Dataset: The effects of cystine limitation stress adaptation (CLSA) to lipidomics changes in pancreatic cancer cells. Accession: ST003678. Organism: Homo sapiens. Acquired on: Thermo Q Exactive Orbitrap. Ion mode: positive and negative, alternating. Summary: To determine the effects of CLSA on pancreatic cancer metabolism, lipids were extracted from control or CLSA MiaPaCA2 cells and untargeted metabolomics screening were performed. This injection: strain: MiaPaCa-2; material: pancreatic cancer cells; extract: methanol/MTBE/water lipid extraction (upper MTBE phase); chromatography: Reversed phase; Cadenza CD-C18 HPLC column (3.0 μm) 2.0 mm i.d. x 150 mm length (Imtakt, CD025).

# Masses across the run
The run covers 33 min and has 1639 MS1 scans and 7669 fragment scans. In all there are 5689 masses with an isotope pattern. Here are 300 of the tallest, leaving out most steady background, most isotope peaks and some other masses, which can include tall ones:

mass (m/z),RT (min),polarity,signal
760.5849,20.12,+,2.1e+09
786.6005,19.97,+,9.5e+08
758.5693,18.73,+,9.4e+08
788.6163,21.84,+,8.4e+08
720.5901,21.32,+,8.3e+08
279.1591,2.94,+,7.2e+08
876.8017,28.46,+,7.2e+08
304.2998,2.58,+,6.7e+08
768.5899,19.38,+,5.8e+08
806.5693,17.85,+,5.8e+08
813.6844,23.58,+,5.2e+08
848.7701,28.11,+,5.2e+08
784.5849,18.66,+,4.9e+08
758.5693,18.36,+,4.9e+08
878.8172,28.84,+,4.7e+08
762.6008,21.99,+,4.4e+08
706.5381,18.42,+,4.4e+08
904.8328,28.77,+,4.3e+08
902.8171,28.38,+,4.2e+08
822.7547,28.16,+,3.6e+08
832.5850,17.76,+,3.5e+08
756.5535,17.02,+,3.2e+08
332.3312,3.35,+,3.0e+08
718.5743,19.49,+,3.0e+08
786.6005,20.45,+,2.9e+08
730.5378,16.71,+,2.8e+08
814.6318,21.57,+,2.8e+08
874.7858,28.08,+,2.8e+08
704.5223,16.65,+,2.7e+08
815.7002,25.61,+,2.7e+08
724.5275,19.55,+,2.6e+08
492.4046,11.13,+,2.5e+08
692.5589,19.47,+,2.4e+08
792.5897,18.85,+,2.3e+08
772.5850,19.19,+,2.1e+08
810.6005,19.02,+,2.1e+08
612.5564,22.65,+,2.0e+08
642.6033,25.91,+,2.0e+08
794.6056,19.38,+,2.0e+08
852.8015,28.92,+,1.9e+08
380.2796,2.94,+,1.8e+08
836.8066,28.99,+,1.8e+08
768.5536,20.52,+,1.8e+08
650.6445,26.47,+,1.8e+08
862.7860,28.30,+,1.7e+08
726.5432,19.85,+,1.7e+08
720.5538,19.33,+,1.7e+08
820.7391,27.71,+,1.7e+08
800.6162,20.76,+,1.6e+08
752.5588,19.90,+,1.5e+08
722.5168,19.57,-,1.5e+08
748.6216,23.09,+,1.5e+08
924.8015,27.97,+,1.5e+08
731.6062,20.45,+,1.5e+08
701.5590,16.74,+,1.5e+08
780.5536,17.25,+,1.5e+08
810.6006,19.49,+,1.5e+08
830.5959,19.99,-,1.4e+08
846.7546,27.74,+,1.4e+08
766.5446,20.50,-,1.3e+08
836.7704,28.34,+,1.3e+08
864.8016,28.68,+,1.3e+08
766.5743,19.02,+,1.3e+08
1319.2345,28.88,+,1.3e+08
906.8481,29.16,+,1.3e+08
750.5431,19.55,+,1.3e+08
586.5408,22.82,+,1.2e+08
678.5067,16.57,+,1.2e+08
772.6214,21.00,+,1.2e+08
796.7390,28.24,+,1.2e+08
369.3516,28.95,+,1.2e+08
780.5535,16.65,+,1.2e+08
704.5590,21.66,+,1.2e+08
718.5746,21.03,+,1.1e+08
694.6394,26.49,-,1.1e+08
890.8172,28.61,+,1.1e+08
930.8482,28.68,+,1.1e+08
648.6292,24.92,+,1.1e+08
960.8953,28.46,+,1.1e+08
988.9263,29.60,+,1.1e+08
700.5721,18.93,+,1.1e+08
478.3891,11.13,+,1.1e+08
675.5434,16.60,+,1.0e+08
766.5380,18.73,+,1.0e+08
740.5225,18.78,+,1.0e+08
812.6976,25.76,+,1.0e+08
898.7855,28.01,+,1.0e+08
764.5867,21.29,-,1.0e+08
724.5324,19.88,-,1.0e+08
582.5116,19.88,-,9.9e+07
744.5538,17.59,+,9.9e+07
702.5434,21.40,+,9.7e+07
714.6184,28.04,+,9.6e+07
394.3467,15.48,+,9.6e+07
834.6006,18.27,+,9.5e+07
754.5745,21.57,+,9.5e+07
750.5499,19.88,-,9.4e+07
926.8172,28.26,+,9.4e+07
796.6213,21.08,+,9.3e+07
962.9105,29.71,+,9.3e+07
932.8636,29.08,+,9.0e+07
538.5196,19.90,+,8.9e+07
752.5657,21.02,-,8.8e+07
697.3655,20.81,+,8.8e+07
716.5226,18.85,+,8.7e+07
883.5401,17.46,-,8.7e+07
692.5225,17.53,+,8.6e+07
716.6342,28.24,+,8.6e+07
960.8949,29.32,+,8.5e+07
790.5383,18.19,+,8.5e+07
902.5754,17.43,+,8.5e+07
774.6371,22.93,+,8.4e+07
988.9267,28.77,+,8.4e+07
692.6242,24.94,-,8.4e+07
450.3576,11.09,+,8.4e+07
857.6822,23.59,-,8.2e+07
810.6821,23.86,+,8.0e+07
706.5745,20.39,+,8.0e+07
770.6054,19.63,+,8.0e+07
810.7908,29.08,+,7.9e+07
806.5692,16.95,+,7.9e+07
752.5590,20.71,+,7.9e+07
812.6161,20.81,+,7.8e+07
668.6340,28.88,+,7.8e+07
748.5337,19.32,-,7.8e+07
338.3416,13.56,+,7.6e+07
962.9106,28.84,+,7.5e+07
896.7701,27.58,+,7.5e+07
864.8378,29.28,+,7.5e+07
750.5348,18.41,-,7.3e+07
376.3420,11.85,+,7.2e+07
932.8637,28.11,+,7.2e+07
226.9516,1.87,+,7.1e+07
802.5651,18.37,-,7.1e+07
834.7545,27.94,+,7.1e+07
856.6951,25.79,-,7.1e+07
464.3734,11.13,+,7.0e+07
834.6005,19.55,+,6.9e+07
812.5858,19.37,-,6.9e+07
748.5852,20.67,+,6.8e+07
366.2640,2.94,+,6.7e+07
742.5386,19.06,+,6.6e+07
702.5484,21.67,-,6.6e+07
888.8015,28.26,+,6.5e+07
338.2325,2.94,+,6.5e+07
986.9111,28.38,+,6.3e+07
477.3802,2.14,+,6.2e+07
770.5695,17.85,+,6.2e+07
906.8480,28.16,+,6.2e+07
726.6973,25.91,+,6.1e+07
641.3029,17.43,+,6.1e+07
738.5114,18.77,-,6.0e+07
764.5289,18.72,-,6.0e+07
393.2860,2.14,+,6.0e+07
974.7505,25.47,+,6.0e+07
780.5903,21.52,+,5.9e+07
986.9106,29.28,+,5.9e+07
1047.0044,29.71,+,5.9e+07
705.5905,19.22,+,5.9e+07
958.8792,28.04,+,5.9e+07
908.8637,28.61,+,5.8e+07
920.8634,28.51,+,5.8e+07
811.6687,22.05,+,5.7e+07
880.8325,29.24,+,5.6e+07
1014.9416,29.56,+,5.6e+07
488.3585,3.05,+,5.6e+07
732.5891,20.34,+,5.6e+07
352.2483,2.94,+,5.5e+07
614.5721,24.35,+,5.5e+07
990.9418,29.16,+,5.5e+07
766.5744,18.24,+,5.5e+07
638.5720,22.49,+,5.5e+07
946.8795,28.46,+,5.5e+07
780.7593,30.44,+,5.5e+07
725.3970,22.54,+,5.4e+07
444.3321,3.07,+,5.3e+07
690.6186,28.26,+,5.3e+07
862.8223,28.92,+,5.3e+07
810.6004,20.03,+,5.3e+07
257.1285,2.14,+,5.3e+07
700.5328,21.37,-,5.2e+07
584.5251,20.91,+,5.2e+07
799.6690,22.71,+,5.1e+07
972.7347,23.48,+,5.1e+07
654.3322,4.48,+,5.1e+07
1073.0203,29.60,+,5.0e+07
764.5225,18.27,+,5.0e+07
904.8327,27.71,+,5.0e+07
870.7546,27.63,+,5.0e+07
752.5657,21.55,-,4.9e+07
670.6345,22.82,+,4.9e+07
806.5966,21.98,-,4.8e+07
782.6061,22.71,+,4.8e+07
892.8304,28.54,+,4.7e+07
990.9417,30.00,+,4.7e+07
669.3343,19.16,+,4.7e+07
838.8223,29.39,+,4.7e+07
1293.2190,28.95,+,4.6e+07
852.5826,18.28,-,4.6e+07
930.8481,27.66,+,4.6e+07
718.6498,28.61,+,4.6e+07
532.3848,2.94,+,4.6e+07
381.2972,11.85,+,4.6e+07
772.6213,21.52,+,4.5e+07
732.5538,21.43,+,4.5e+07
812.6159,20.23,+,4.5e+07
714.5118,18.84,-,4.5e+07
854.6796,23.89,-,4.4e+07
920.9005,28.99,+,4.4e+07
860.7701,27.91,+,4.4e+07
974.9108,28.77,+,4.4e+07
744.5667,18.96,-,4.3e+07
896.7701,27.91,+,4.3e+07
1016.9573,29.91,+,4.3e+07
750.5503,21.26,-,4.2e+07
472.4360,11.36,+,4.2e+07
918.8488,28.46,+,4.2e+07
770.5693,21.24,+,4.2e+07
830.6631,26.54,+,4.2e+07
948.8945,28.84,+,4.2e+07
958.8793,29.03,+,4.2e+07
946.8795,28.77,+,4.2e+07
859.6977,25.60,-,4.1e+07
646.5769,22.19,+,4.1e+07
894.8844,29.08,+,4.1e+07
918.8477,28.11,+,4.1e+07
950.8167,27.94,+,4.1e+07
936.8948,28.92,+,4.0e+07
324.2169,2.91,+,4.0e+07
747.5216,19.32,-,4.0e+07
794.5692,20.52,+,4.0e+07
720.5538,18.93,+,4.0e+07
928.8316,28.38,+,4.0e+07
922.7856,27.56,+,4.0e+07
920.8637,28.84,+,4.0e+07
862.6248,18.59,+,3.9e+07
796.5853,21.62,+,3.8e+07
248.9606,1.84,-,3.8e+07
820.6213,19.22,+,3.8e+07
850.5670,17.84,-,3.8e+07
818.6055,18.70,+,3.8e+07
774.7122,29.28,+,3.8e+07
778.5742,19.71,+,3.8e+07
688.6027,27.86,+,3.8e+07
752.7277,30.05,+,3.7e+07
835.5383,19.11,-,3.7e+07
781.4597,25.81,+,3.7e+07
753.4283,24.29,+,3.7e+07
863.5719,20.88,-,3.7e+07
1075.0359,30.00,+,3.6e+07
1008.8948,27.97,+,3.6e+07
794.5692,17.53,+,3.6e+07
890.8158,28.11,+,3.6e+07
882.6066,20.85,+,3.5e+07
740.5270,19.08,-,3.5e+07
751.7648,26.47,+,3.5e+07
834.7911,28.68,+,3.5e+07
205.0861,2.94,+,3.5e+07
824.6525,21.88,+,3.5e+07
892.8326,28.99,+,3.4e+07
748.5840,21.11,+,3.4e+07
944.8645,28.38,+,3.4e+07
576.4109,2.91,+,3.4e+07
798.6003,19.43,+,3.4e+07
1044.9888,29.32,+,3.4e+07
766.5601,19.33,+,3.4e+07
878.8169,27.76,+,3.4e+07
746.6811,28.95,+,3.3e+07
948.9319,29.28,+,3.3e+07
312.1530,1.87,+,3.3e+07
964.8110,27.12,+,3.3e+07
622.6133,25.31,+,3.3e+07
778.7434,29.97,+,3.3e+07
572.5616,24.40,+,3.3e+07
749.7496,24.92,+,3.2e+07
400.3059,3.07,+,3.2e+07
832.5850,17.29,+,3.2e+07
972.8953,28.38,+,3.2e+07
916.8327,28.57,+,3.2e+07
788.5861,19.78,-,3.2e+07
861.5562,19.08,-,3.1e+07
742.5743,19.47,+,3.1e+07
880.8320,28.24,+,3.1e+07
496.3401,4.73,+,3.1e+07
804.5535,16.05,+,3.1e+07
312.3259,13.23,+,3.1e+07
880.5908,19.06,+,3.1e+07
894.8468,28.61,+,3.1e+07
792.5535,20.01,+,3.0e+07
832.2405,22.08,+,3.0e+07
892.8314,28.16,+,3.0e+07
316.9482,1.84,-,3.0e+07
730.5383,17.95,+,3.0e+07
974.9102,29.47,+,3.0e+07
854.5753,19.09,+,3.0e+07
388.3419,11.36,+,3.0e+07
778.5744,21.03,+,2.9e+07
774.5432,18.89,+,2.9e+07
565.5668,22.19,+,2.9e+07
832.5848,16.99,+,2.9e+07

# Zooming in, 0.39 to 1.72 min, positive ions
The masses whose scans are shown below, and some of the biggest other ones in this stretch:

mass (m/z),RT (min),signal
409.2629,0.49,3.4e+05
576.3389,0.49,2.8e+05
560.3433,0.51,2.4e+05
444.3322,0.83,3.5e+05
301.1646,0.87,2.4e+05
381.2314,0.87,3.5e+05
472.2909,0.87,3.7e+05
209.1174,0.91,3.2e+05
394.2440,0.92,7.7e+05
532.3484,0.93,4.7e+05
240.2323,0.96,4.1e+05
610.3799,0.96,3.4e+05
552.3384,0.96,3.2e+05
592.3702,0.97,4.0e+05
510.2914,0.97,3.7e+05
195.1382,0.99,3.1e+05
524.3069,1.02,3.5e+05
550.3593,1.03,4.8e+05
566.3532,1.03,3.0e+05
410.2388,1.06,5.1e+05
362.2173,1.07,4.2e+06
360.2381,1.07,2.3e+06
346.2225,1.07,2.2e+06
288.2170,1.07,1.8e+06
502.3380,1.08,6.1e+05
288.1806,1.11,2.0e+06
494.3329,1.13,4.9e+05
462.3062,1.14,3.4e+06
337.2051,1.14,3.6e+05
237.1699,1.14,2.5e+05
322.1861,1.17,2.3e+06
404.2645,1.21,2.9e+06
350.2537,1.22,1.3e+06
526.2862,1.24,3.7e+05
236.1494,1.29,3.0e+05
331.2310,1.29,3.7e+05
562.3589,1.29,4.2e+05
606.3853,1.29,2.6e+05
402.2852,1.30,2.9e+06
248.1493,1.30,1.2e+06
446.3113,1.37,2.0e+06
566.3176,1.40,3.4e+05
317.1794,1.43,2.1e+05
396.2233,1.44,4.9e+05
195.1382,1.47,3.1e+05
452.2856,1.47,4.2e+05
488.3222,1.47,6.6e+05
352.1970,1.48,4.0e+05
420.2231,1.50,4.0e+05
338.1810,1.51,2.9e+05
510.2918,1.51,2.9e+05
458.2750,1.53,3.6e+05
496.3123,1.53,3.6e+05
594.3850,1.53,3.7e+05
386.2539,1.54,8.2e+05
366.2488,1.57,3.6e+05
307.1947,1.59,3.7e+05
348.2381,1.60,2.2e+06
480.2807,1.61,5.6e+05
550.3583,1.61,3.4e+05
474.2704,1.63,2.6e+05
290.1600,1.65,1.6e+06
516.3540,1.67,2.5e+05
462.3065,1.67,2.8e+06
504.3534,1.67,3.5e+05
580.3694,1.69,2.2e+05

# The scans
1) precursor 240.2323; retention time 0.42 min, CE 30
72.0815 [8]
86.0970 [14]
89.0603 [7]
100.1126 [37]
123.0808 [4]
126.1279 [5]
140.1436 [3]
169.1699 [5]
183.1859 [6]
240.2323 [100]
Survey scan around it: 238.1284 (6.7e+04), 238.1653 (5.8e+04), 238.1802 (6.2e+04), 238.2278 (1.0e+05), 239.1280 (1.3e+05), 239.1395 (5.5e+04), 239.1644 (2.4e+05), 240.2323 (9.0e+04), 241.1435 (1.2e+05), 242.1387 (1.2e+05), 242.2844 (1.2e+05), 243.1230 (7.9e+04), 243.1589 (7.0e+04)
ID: Tentative composition C15H30NO+.
Annotated peaks:
72.0815: C4H10N+
86.0970: C5H12N+
100.1126: C6H14N+
123.0808: C8H11O+
126.1279: C8H16N+
140.1436: C9H18N+
240.2323: precursor

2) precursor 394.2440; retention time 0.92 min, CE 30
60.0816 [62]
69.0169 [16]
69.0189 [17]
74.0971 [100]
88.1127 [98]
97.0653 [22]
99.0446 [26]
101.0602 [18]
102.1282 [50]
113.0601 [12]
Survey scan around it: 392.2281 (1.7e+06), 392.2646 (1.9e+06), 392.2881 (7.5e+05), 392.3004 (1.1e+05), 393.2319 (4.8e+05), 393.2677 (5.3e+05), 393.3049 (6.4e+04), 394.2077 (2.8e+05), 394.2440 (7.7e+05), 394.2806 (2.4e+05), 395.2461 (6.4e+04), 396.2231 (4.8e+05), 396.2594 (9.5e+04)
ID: Composition C18H36NO8+; not identified further.
Annotated peaks:
97.0653: C6H9O+
99.0446: C5H7O2+
101.0602: C5H9O2+
113.0601: C6H9O2+

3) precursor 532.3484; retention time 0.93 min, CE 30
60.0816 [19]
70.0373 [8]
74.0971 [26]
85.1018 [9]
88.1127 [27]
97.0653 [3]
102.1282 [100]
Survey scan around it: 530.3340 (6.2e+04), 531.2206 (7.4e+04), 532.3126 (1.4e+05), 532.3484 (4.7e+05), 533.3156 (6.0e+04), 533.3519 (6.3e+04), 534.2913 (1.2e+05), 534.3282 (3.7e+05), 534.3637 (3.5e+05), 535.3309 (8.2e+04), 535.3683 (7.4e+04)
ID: Small ions: 102.1282 C6H16N+, 88.1127 C5H14N+, 85.1018 C6H13+, 74.0971 C4H12N+, 60.0816 C3H10N+. Candidate ion formulas, none certain: C27H50NO9+, score 0.83. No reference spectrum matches.

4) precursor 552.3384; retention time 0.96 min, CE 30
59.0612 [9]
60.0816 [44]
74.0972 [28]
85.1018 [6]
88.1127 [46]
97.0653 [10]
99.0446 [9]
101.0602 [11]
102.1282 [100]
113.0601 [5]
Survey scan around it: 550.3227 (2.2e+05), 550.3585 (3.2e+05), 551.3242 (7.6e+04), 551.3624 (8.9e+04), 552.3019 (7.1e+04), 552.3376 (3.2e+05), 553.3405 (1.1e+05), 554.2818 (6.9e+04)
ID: Candidate ion formulas, none certain: C26H50NO11+, score 0.74. If C26H50NO11+: assigned ions: 113.0601 C6H9O2+, 101.0602 C5H9O2+, 99.0446 C5H7O2+, 97.0653 C6H9O+, 85.1018 C6H13+. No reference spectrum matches.

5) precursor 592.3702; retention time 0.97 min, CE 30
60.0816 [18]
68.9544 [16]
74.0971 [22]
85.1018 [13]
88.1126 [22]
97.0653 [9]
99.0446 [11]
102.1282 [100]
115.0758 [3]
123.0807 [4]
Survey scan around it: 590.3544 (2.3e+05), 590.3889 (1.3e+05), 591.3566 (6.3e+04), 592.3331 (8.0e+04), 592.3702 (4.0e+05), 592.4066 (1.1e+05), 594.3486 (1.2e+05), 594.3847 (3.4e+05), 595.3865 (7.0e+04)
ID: Candidate ion formulas, none certain: C29H54NO11+, score 0.66. If C29H54NO11+: assigned product ions: 99.0446 C5H7O2+, 97.0653 C6H9O+, 85.1018 C6H13+. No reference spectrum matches.

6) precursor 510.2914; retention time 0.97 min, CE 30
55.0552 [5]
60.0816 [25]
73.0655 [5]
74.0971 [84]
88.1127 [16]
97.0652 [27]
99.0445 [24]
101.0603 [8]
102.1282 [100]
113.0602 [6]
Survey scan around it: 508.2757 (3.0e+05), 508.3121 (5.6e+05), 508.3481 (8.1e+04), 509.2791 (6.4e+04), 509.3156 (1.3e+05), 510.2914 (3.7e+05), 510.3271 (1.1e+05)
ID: Candidate ion formulas, none certain: C23H44NO11+, score 0.81. If C23H44NO11+: assigned ions: 113.0602 C6H9O2+, 101.0603 C5H9O2+, 99.0445 C5H7O2+, 97.0652 C6H9O+, 73.0655 C4H9O+, 55.0552 C4H7+. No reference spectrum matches.

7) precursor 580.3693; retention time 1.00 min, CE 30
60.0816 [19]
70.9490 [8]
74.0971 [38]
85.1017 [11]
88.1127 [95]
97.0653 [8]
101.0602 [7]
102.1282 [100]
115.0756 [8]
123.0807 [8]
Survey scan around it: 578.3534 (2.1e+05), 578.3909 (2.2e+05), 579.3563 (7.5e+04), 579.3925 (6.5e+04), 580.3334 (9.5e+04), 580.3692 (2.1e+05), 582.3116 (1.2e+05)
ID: Candidate ion formulas, none certain: C28H54NO11+, score 0.73. If C28H54NO11+: assigned product ions: 123.0807 C8H11O+, 115.0756 C6H11O2+, 102.1282 C6H16N+, 101.0602 C5H9O2+, 97.0653 C6H9O+, 88.1127 C5H14N+, 85.1017 C6H13+, 74.0971 C4H12N+, 60.0816 C3H10N+. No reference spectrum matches.

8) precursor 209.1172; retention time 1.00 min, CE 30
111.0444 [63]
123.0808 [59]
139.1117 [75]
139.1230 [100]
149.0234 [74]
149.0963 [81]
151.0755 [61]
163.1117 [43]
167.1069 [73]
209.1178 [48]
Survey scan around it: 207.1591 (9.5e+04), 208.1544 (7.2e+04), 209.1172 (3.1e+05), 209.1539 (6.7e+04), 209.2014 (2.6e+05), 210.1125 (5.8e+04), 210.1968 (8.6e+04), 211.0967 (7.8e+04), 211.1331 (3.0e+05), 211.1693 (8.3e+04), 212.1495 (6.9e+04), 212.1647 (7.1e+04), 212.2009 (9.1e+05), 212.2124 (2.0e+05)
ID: Likely formula C12H16O3 ([M+H]+, ion C12H17O3+). The spectrum may be mixed.
Annotated peaks:
111.0444: C6H7O2+ (C6H10O lost)
123.0808: C8H11O+ (C4H6O2 lost)
139.1117: C9H15O+ (C3H2O2 lost)
149.0963: C10H13O+ (C2H4O2 lost)
151.0755: C9H11O2+ (C3H6O lost)
163.1117: C11H15O+ (CH2O2 lost)
167.1069: C10H15O2+ (C2H2O lost)
209.1178: precursor

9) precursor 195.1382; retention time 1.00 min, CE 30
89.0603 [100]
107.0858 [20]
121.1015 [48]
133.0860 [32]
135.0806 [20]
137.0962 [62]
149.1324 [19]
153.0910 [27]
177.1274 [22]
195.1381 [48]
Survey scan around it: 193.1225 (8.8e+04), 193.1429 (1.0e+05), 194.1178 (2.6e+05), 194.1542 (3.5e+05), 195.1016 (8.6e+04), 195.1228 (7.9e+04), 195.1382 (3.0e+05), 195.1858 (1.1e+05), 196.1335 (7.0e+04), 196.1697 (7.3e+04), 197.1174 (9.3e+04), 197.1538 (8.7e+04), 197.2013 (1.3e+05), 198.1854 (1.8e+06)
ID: Composition C12H19O2+; not identified further.
Annotated peaks:
107.0858: C8H11+ (C4H8O2 lost)
121.1015: C9H13+ (C3H6O2 lost)
135.0806: C9H11O+ (C3H8O lost)
137.0962: C9H13O+ (C3H6O lost)
149.1324: C11H17+ (CH2O2 lost)
153.0910: C9H13O2+ (C3H6 lost)
177.1274: C12H17O+ (H2O lost)
195.1381: precursor

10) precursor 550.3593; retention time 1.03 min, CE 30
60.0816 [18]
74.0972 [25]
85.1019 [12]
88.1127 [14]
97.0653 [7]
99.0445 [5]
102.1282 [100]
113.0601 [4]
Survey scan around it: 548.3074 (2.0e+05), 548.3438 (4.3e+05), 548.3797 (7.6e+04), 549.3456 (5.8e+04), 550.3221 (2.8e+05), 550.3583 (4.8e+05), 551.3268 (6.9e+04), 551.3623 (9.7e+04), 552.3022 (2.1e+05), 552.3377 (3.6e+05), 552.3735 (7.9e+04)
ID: Candidate ion formulas, none certain: C27H52NO10+, score 0.86. If C27H52NO10+: peaks explained: 113.0601 C6H9O2+, 99.0445 C5H7O2+, 97.0653 C6H9O+, 85.1019 C6H13+. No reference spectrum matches.

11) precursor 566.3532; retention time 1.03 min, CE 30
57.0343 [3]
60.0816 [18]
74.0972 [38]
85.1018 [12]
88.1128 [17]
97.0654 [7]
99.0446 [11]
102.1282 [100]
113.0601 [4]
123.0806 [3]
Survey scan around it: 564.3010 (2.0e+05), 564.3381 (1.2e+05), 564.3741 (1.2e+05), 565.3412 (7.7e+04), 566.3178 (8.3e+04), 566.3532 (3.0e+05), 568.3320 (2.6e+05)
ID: Candidate ion formulas, none certain: C27H52NO11+, score 0.71. If C27H52NO11+: assigned product ions: 99.0446 C5H7O2+, 97.0654 C6H9O+, 85.1018 C6H13+. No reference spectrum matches.

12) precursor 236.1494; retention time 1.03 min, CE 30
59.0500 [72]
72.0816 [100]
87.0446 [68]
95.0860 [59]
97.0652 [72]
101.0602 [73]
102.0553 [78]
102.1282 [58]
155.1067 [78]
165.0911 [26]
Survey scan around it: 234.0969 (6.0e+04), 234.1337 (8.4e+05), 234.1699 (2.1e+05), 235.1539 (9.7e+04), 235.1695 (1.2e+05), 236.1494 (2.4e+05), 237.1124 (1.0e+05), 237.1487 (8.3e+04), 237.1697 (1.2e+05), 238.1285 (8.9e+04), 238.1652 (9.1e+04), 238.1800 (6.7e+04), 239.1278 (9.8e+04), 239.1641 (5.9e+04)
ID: Composition C10H22NO5+; not identified further.
Annotated peaks:
59.0500: C3H7O+
87.0446: C4H7O2+
95.0860: C7H11+
97.0652: C6H9O+
101.0602: C5H9O2+
155.1067: C9H15O2+
165.0911: C10H13O2+

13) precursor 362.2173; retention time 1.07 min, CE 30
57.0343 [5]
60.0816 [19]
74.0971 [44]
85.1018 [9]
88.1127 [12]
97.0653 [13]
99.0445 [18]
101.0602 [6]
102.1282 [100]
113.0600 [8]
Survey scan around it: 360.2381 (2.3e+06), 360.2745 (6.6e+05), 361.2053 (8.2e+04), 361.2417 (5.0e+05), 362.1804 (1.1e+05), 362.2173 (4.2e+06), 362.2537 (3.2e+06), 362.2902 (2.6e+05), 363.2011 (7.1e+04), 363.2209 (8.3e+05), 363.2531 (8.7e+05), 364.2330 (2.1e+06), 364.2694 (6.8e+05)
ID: Tentative composition C17H32NO7+.
Annotated peaks:
57.0343: C3H5O+
85.1018: C6H13+
97.0653: C6H9O+
99.0445: C5H7O2+
101.0602: C5H9O2+
113.0600: C6H9O2+

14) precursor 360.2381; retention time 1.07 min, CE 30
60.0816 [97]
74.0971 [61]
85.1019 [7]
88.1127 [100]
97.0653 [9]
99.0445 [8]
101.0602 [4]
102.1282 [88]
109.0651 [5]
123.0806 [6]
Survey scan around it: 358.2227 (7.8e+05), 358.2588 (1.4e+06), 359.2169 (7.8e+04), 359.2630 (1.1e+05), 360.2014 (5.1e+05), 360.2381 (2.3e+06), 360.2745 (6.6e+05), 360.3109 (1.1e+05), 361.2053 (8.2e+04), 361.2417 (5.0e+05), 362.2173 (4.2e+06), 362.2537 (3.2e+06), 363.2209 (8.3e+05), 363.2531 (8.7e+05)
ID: Tentative composition C18H34NO6+. The call may need more than this one scan.
Annotated peaks:
60.0816: C3H10N+
74.0971: C4H12N+
85.1019: C6H13+
88.1127: C5H14N+
97.0653: C6H9O+
99.0445: C5H7O2+
101.0602: C5H9O2+
102.1282: C6H16N+
109.0651: C7H9O+
123.0806: C8H11O+

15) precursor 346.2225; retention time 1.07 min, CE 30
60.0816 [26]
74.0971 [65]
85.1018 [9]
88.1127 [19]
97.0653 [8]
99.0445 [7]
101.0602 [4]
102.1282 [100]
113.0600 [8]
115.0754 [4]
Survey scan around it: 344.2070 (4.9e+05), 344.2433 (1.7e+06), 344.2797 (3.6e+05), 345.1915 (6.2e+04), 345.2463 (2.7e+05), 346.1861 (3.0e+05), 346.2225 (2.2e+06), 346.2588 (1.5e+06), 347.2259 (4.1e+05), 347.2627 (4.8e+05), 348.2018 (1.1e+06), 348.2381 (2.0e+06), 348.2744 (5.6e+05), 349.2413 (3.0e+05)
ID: Tentative composition C17H32NO6+.
Annotated peaks:
85.1018: C6H13+
97.0653: C6H9O+
99.0445: C5H7O2+
101.0602: C5H9O2+
113.0600: C6H9O2+

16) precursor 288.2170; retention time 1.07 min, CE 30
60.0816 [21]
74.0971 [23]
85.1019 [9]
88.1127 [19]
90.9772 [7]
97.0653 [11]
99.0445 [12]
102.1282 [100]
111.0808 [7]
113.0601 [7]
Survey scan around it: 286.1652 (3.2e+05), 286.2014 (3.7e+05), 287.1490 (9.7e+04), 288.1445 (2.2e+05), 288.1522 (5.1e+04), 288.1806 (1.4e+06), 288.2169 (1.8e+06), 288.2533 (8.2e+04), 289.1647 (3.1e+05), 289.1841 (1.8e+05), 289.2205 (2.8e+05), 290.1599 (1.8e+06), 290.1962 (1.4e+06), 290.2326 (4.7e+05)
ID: Composition C15H30NO4+; not identified further.
Annotated peaks:
85.1019: C6H13+
97.0653: C6H9O+
99.0445: C5H7O2+
111.0808: C7H11O+
113.0601: C6H9O2+

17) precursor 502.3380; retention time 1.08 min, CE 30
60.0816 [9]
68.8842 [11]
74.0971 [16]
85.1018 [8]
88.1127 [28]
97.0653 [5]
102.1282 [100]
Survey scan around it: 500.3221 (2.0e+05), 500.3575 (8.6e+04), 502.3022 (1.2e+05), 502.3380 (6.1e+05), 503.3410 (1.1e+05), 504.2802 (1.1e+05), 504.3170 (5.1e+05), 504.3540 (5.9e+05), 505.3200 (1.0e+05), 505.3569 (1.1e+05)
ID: Candidate ion formulas, none certain: C26H48NO8+, score 0.78. If C26H48NO8+: assigned ions: 102.1282 C6H16N+, 97.0653 C6H9O+, 88.1127 C5H14N+, 85.1018 C6H13+, 74.0971 C4H12N+, 60.0816 C3H10N+. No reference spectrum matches.

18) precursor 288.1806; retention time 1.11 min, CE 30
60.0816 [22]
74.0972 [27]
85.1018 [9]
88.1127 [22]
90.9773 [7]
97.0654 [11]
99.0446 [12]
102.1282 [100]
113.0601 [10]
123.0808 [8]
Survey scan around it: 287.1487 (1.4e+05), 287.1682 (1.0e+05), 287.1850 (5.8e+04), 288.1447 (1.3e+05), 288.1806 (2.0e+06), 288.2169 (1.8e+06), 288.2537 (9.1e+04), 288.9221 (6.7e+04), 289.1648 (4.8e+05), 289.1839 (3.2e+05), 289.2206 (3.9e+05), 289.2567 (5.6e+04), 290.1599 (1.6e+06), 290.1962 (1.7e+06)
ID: Tentative composition C14H26NO5+. The spectrum may be mixed.
Annotated peaks:
85.1018: C6H13+
97.0654: C6H9O+
99.0446: C5H7O2+
113.0601: C6H9O2+
123.0808: C8H11O+

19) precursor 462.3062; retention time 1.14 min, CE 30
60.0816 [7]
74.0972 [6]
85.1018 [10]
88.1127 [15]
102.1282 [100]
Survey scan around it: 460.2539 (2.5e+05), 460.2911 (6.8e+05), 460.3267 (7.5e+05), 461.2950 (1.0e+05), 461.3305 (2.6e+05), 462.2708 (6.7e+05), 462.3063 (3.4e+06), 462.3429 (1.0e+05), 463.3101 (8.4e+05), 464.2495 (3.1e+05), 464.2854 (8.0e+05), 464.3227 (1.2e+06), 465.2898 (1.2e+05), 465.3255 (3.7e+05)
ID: Formula only (level 4): ion C23H44NO8+; adduct uncertain.
Annotated peaks:
85.1018: C6H13+

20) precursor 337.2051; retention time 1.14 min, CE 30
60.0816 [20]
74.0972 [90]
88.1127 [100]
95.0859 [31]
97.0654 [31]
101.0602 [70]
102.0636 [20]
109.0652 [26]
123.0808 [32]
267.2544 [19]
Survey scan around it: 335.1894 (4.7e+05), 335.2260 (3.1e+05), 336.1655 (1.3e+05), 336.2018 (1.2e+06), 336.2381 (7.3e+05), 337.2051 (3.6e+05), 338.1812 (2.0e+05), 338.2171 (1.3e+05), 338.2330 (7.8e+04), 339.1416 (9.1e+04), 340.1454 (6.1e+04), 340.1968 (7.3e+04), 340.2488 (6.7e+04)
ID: Small ions: 123.0808 C8H11O+, 109.0652 C7H9O+, 101.0602 C5H9O2+, 97.0654 C6H9O+, 95.0859 C7H11+, 88.1127 C5H14N+, 74.0972 C4H12N+, 60.0816 C3H10N+. No formula scored well. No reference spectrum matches.

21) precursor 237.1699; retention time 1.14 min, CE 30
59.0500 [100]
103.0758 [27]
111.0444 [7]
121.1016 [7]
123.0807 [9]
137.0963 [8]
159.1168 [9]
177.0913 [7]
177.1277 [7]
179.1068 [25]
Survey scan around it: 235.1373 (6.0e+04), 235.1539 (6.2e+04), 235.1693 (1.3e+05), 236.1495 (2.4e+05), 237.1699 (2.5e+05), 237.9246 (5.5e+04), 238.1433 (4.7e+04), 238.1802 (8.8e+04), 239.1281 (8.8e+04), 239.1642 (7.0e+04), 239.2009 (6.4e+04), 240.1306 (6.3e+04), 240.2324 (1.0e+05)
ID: Likely formula C11H24O5 ([M+H]+, ion C11H25O5+). Likely class: Organooxygen compounds.
Annotated peaks:
59.0500: C3H7O+
103.0758: C5H11O2+
111.0444: C6H7O2+
121.1016: C9H13+
123.0807: C8H11O+
137.0963: C9H13O+

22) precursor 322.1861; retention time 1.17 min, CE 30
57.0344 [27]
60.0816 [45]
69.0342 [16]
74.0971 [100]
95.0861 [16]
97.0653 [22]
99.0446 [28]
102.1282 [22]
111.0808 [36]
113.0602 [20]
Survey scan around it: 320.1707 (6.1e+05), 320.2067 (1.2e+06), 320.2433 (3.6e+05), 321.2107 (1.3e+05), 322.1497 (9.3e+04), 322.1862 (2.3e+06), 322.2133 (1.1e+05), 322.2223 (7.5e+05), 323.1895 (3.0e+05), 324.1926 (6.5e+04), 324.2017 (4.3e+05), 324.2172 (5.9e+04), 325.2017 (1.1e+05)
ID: Tentative composition C14H28NO7+.
Annotated peaks:
57.0344: C3H5O+
69.0342: C4H5O+
95.0861: C7H11+
97.0653: C6H9O+
99.0446: C5H7O2+
111.0808: C7H11O+
113.0602: C6H9O2+

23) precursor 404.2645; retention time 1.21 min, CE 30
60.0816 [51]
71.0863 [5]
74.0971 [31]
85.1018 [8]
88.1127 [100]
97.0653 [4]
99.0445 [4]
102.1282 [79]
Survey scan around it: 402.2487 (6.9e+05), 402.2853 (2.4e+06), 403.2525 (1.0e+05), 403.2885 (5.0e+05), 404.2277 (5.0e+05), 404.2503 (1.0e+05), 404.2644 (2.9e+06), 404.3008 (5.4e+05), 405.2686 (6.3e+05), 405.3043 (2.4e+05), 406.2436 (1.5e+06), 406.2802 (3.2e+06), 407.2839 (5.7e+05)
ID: Formula only (level 4): ion C20H38NO7+; adduct uncertain.
Annotated peaks:
71.0863: C5H11+
85.1018: C6H13+
97.0653: C6H9O+
99.0445: C5H7O2+

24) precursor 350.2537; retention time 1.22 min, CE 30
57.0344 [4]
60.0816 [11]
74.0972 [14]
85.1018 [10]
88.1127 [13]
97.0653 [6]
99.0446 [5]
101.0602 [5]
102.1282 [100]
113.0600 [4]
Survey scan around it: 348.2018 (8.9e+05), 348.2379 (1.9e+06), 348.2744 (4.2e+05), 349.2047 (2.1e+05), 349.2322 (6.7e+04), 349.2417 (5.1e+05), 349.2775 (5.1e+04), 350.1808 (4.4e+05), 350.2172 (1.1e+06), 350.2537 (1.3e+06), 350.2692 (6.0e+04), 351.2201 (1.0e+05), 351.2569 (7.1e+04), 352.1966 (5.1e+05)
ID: Tentative composition C17H36NO6+. The spectrum may be mixed.
Annotated peaks:
85.1018: C6H13+
97.0653: C6H9O+
99.0446: C5H7O2+
101.0602: C5H9O2+
113.0600: C6H9O2+

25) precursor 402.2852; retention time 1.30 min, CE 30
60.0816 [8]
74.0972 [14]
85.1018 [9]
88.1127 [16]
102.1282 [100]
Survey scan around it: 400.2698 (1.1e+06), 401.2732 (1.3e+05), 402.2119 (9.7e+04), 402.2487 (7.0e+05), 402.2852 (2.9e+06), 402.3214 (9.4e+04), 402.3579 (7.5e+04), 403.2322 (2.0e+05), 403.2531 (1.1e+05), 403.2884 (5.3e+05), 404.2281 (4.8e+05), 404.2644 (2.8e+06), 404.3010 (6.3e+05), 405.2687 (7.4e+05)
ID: Tentative composition C21H40NO6+.
Annotated peaks:
60.0816: C3H10N+
74.0972: C4H12N+
85.1018: C6H13+
88.1127: C5H14N+
102.1282: C6H16N+

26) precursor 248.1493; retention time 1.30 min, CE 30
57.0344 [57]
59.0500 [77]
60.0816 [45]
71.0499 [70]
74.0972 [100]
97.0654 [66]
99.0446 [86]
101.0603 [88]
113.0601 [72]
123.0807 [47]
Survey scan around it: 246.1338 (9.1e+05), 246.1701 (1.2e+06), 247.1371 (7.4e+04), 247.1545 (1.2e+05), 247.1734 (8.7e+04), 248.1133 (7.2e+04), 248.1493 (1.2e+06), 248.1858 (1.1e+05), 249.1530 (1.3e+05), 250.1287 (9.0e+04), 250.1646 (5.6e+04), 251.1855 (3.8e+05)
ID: Tentative composition C11H22NO5+.
Annotated peaks:
57.0344: C3H5O+
59.0500: C3H7O+
71.0499: C4H7O+
97.0654: C6H9O+
99.0446: C5H7O2+
101.0603: C5H9O2+
113.0601: C6H9O2+
123.0807: C8H11O+

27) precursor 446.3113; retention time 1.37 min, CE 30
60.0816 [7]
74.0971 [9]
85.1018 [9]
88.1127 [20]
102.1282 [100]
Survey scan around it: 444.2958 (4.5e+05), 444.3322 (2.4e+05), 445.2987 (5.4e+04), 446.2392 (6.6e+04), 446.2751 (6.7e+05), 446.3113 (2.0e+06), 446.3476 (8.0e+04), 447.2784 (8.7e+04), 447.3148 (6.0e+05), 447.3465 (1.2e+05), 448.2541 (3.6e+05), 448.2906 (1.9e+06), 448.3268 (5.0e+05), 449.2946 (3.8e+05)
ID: Precursor ion composition C23H44NO7+; no structure assigned.
Annotated peaks:
60.0816: C3H10N+
74.0971: C4H12N+
85.1018: C6H13+
88.1127: C5H14N+
102.1282: C6H16N+

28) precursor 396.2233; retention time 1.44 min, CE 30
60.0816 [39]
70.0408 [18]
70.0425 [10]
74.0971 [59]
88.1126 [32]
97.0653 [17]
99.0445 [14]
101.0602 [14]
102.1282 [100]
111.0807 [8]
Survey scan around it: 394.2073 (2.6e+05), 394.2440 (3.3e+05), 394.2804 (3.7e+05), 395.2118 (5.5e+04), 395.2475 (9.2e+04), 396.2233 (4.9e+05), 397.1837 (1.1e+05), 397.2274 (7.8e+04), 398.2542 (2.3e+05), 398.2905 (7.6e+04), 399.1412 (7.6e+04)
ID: Tentative composition C17H34NO9+.
Annotated peaks:
97.0653: C6H9O+
99.0445: C5H7O2+
101.0602: C5H9O2+
111.0807: C7H11O+

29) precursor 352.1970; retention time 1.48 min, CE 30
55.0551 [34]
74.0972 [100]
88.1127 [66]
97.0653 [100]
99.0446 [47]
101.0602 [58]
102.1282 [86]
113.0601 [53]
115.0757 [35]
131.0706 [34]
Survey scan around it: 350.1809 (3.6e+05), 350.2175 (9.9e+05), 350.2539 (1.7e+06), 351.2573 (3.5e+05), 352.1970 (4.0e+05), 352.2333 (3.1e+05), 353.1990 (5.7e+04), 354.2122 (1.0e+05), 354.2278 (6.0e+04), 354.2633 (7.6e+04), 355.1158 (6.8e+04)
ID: Tentative composition C15H30NO8+.
Annotated peaks:
55.0551: C4H7+
97.0653: C6H9O+
99.0446: C5H7O2+
101.0602: C5H9O2+
113.0601: C6H9O2+
115.0757: C6H11O2+
131.0706: C6H11O3+

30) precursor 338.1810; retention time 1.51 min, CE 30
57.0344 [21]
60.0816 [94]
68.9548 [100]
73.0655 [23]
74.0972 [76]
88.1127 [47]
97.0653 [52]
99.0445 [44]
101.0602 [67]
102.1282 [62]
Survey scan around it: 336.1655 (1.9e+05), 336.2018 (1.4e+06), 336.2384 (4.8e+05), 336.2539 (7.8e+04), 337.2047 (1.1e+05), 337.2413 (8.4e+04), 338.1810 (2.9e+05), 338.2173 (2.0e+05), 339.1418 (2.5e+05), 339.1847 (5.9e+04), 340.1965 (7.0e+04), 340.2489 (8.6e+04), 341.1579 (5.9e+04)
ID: Tentative composition C14H28NO8+.
Annotated peaks:
57.0344: C3H5O+
73.0655: C4H9O+
97.0653: C6H9O+
99.0445: C5H7O2+
101.0602: C5H9O2+

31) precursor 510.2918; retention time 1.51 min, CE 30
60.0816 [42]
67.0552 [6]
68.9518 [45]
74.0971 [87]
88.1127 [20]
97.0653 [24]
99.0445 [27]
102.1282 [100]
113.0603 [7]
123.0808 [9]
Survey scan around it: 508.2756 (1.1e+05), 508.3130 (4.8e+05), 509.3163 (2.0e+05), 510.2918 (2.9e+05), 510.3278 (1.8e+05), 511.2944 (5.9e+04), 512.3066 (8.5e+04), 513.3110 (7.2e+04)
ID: Small ions: 123.0808 C8H11O+, 113.0603 C6H9O2+, 102.1282 C6H16N+, 99.0445 C5H7O2+, 97.0653 C6H9O+, 88.1127 C5H14N+, 74.0971 C4H12N+, 60.0816 C3H10N+. No formula scored well. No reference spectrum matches.

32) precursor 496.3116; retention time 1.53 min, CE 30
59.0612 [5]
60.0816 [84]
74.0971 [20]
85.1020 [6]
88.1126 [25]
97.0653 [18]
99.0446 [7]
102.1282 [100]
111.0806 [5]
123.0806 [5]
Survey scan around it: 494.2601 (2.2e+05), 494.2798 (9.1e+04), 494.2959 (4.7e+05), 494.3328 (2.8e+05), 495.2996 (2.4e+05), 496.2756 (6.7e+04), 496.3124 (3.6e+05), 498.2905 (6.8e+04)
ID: Candidate ion formulas, none certain: C23H46NO10+, score 0.79. If C23H46NO10+: fragments: 123.0806 C8H11O+, 111.0806 C7H11O+, 99.0446 C5H7O2+, 97.0653 C6H9O+, 85.1020 C6H13+. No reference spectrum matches.

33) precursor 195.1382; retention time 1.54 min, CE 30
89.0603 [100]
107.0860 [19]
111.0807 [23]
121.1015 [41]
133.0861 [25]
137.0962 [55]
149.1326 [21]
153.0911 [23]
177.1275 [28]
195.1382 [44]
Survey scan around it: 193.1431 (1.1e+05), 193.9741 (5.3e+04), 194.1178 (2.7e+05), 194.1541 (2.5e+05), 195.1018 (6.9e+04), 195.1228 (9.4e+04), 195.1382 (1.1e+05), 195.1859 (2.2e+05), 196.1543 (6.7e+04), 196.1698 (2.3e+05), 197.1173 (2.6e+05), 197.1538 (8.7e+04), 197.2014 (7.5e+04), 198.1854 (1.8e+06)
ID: Composition C12H19O2+; not identified further.
Annotated peaks:
107.0860: C8H11+ (C4H8O2 lost)
111.0807: C7H11O+ (C5H8O lost)
121.1015: C9H13+ (C3H6O2 lost)
137.0962: C9H13O+ (C3H6O lost)
149.1326: C11H17+ (CH2O2 lost)
153.0911: C9H13O2+ (C3H6 lost)
177.1275: C12H17O+ (H2O lost)
195.1382: precursor

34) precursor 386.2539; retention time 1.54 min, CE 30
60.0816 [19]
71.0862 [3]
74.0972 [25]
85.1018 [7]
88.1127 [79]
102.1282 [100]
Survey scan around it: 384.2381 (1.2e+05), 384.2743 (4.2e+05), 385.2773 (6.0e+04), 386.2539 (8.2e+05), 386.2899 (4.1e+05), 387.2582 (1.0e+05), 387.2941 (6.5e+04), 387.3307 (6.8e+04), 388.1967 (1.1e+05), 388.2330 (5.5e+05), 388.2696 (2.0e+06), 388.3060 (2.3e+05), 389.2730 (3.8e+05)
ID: Tentative composition C20H36NO6+.
Annotated peaks:
60.0816: C3H10N+
74.0972: C4H12N+
85.1018: C6H13+
88.1127: C5H14N+
102.1282: C6H16N+

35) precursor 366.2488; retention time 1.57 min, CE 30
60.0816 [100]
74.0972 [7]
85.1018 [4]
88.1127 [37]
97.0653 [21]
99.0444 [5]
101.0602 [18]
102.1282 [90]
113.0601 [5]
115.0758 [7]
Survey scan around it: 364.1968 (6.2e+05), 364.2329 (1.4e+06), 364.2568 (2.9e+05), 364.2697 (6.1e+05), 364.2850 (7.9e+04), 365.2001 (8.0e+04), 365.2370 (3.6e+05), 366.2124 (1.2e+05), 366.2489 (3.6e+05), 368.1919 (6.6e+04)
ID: Tentative composition C17H36NO7+.
Annotated peaks:
97.0653: C6H9O+
99.0444: C5H7O2+
101.0602: C5H9O2+
113.0601: C6H9O2+
115.0758: C6H11O2+

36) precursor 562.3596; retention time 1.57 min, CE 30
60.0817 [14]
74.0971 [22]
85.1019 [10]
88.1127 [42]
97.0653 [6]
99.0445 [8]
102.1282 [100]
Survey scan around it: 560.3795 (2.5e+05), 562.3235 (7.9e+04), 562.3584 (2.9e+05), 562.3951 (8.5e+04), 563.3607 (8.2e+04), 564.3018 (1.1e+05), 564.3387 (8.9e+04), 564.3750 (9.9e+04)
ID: Candidate ion formulas, none certain: C28H52NO10+, score 0.83. If C28H52NO10+: fragments: 99.0445 C5H7O2+, 97.0653 C6H9O+, 85.1019 C6H13+. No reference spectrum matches.

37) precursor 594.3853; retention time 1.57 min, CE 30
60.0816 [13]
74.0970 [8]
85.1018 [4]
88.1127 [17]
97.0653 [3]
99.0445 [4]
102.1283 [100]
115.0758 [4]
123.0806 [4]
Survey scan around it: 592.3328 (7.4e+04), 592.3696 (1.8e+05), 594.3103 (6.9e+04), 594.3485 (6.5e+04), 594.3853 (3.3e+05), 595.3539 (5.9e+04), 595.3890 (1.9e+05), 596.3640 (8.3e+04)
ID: Candidate ion formulas, none certain: C29H56NO11+, score 0.72. If C29H56NO11+: fragment formulas: 123.0806 C8H11O+, 85.1018 C6H13+. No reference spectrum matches.

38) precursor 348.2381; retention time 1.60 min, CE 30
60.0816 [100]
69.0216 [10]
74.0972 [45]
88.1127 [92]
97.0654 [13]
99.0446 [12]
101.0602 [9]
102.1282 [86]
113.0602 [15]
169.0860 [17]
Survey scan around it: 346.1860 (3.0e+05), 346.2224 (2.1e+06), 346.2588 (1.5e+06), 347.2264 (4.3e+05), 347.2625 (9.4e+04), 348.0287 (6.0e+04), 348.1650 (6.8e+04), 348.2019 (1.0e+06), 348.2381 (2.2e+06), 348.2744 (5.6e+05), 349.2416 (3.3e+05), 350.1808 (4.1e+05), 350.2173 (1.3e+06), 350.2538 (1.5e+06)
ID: Tentative composition C17H34NO6+.
Annotated peaks:
97.0654: C6H9O+
99.0446: C5H7O2+
101.0602: C5H9O2+
113.0602: C6H9O2+
169.0860: C9H13O3+

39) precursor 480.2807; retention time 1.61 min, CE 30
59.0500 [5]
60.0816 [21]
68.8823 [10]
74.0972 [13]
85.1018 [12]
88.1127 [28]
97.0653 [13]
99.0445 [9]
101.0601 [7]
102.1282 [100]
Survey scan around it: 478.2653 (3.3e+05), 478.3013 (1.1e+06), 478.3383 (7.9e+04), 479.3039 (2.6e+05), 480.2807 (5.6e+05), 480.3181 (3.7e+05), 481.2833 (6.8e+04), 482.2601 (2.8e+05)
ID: Candidate ion formulas, none certain: C22H42NO10+, score 0.81. If C22H42NO10+: assigned ions: 101.0601 C5H9O2+, 99.0445 C5H7O2+, 97.0653 C6H9O+, 85.1018 C6H13+, 59.0500 C3H7O+. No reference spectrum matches.

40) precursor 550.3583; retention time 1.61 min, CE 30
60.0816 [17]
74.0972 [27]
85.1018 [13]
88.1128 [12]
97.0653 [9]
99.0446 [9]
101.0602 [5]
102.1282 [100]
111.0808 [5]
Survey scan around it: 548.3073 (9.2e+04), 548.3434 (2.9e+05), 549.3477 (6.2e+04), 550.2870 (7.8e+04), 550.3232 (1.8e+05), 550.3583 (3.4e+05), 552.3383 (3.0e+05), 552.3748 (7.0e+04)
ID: Candidate ion formulas, none certain: C27H52NO10+, score 0.69. If C27H52NO10+: peaks explained: 111.0808 C7H11O+, 101.0602 C5H9O2+, 99.0446 C5H7O2+, 97.0653 C6H9O+, 85.1018 C6H13+. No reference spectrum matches.

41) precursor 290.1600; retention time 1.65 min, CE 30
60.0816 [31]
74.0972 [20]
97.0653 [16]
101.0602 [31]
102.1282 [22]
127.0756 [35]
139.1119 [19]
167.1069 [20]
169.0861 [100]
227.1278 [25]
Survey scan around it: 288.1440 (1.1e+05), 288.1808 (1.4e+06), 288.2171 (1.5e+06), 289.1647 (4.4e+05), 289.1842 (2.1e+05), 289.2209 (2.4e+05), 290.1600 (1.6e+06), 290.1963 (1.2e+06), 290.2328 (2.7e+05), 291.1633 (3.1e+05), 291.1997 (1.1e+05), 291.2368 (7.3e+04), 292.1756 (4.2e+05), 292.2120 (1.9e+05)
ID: Composition C13H24NO6+; not identified further.
Annotated peaks:
97.0653: C6H9O+
101.0602: C5H9O2+
127.0756: C7H11O2+
139.1119: C9H15O+
167.1069: C10H15O2+
169.0861: C9H13O3+
227.1278: C12H19O4+ (CH5NO2 lost)

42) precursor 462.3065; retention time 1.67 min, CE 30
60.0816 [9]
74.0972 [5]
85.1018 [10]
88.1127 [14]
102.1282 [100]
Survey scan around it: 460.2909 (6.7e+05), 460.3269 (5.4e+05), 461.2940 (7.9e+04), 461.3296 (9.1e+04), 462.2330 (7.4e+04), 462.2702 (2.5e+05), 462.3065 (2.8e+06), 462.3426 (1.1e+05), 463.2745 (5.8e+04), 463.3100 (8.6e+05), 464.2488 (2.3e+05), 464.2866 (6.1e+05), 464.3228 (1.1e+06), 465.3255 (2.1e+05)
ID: Small ions: 102.1282 C6H16N+, 88.1127 C5H14N+, 85.1018 C6H13+, 74.0972 C4H12N+, 60.0816 C3H10N+. Candidate ion formulas, none certain: C23H44NO8+, score 0.86. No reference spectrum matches.

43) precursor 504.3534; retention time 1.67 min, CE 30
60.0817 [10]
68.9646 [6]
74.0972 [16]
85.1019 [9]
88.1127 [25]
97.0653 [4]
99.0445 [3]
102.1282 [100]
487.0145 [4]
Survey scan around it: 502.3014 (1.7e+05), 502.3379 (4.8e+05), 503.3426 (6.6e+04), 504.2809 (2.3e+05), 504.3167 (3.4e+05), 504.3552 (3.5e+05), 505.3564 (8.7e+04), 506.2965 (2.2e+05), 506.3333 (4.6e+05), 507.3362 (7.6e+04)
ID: Candidate ion formulas, none certain: C26H50NO8+, score 0.89. If C26H50NO8+: assigned product ions: 102.1282 C6H16N+, 97.0653 C6H9O+, 88.1127 C5H14N+, 85.1019 C6H13+, 74.0972 C4H12N+, 60.0817 C3H10N+. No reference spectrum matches. The spectrum may be mixed.

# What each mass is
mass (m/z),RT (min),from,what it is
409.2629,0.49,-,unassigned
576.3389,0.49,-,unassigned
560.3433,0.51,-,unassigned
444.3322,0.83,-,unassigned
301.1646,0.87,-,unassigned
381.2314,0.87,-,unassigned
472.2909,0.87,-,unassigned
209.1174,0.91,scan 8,probably C12H16O3 [M+H]+ (the spectrum may be mixed)
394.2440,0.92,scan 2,C18H36NO8+
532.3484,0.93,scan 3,unassigned
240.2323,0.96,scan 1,tentatively C15H30NO+
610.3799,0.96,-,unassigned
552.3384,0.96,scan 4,unassigned
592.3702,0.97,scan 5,unassigned
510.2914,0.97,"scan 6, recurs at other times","unassigned (perhaps background, or a peak's tail)"
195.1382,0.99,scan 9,C12H19O2+
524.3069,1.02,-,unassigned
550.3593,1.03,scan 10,unassigned
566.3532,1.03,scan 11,unassigned
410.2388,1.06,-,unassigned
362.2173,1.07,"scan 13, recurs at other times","tentatively C17H32NO7+ (perhaps background, or a peak's tail)"
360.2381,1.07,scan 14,tentatively C18H34NO6+
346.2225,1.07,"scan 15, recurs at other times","tentatively C17H32NO6+ (perhaps background, or a peak's tail)"
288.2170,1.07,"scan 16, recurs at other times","C15H30NO4+ (perhaps background, or a peak's tail)"
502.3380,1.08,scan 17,unassigned
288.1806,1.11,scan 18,tentatively C14H26NO5+ (the spectrum may be mixed)
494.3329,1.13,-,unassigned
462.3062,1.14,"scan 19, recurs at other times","C23H44NO8+ (perhaps background, or a peak's tail)"
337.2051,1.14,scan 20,unassigned
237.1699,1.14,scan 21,probably C11H24O5 [M+H]+
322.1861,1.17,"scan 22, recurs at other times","tentatively C14H28NO7+ (perhaps background, or a peak's tail)"
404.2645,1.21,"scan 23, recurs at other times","C20H38NO7+ (perhaps background, or a peak's tail)"
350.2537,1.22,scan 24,tentatively C17H36NO6+ (the spectrum may be mixed)
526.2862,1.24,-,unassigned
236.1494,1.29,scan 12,C10H22NO5+
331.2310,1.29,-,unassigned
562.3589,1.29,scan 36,unassigned
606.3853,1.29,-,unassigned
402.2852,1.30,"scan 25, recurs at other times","tentatively C21H40NO6+ (perhaps background, or a peak's tail)"
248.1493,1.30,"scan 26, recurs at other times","tentatively C11H22NO5+ (perhaps background, or a peak's tail)"
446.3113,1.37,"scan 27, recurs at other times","C23H44NO7+ (perhaps background, or a peak's tail)"
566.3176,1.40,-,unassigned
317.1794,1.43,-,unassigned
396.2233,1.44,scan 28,tentatively C17H34NO9+
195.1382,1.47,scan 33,C12H19O2+
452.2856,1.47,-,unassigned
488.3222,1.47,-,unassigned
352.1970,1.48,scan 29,tentatively C15H30NO8+
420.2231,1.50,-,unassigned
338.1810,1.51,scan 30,tentatively C14H28NO8+
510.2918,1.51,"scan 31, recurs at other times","unassigned (perhaps background, or a peak's tail)"
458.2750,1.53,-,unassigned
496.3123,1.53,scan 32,unassigned
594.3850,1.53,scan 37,unassigned
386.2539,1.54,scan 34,tentatively C20H36NO6+
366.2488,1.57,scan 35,tentatively C17H36NO7+
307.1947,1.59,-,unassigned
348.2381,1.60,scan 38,tentatively C17H34NO6+
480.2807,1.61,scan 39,unassigned
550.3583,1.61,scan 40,unassigned
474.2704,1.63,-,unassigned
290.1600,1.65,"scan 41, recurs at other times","C13H24NO6+ (perhaps background, or a peak's tail)"
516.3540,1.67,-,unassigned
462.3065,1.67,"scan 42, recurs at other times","unassigned (perhaps background, or a peak's tail)"
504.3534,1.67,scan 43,unassigned
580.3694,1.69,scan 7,unassigned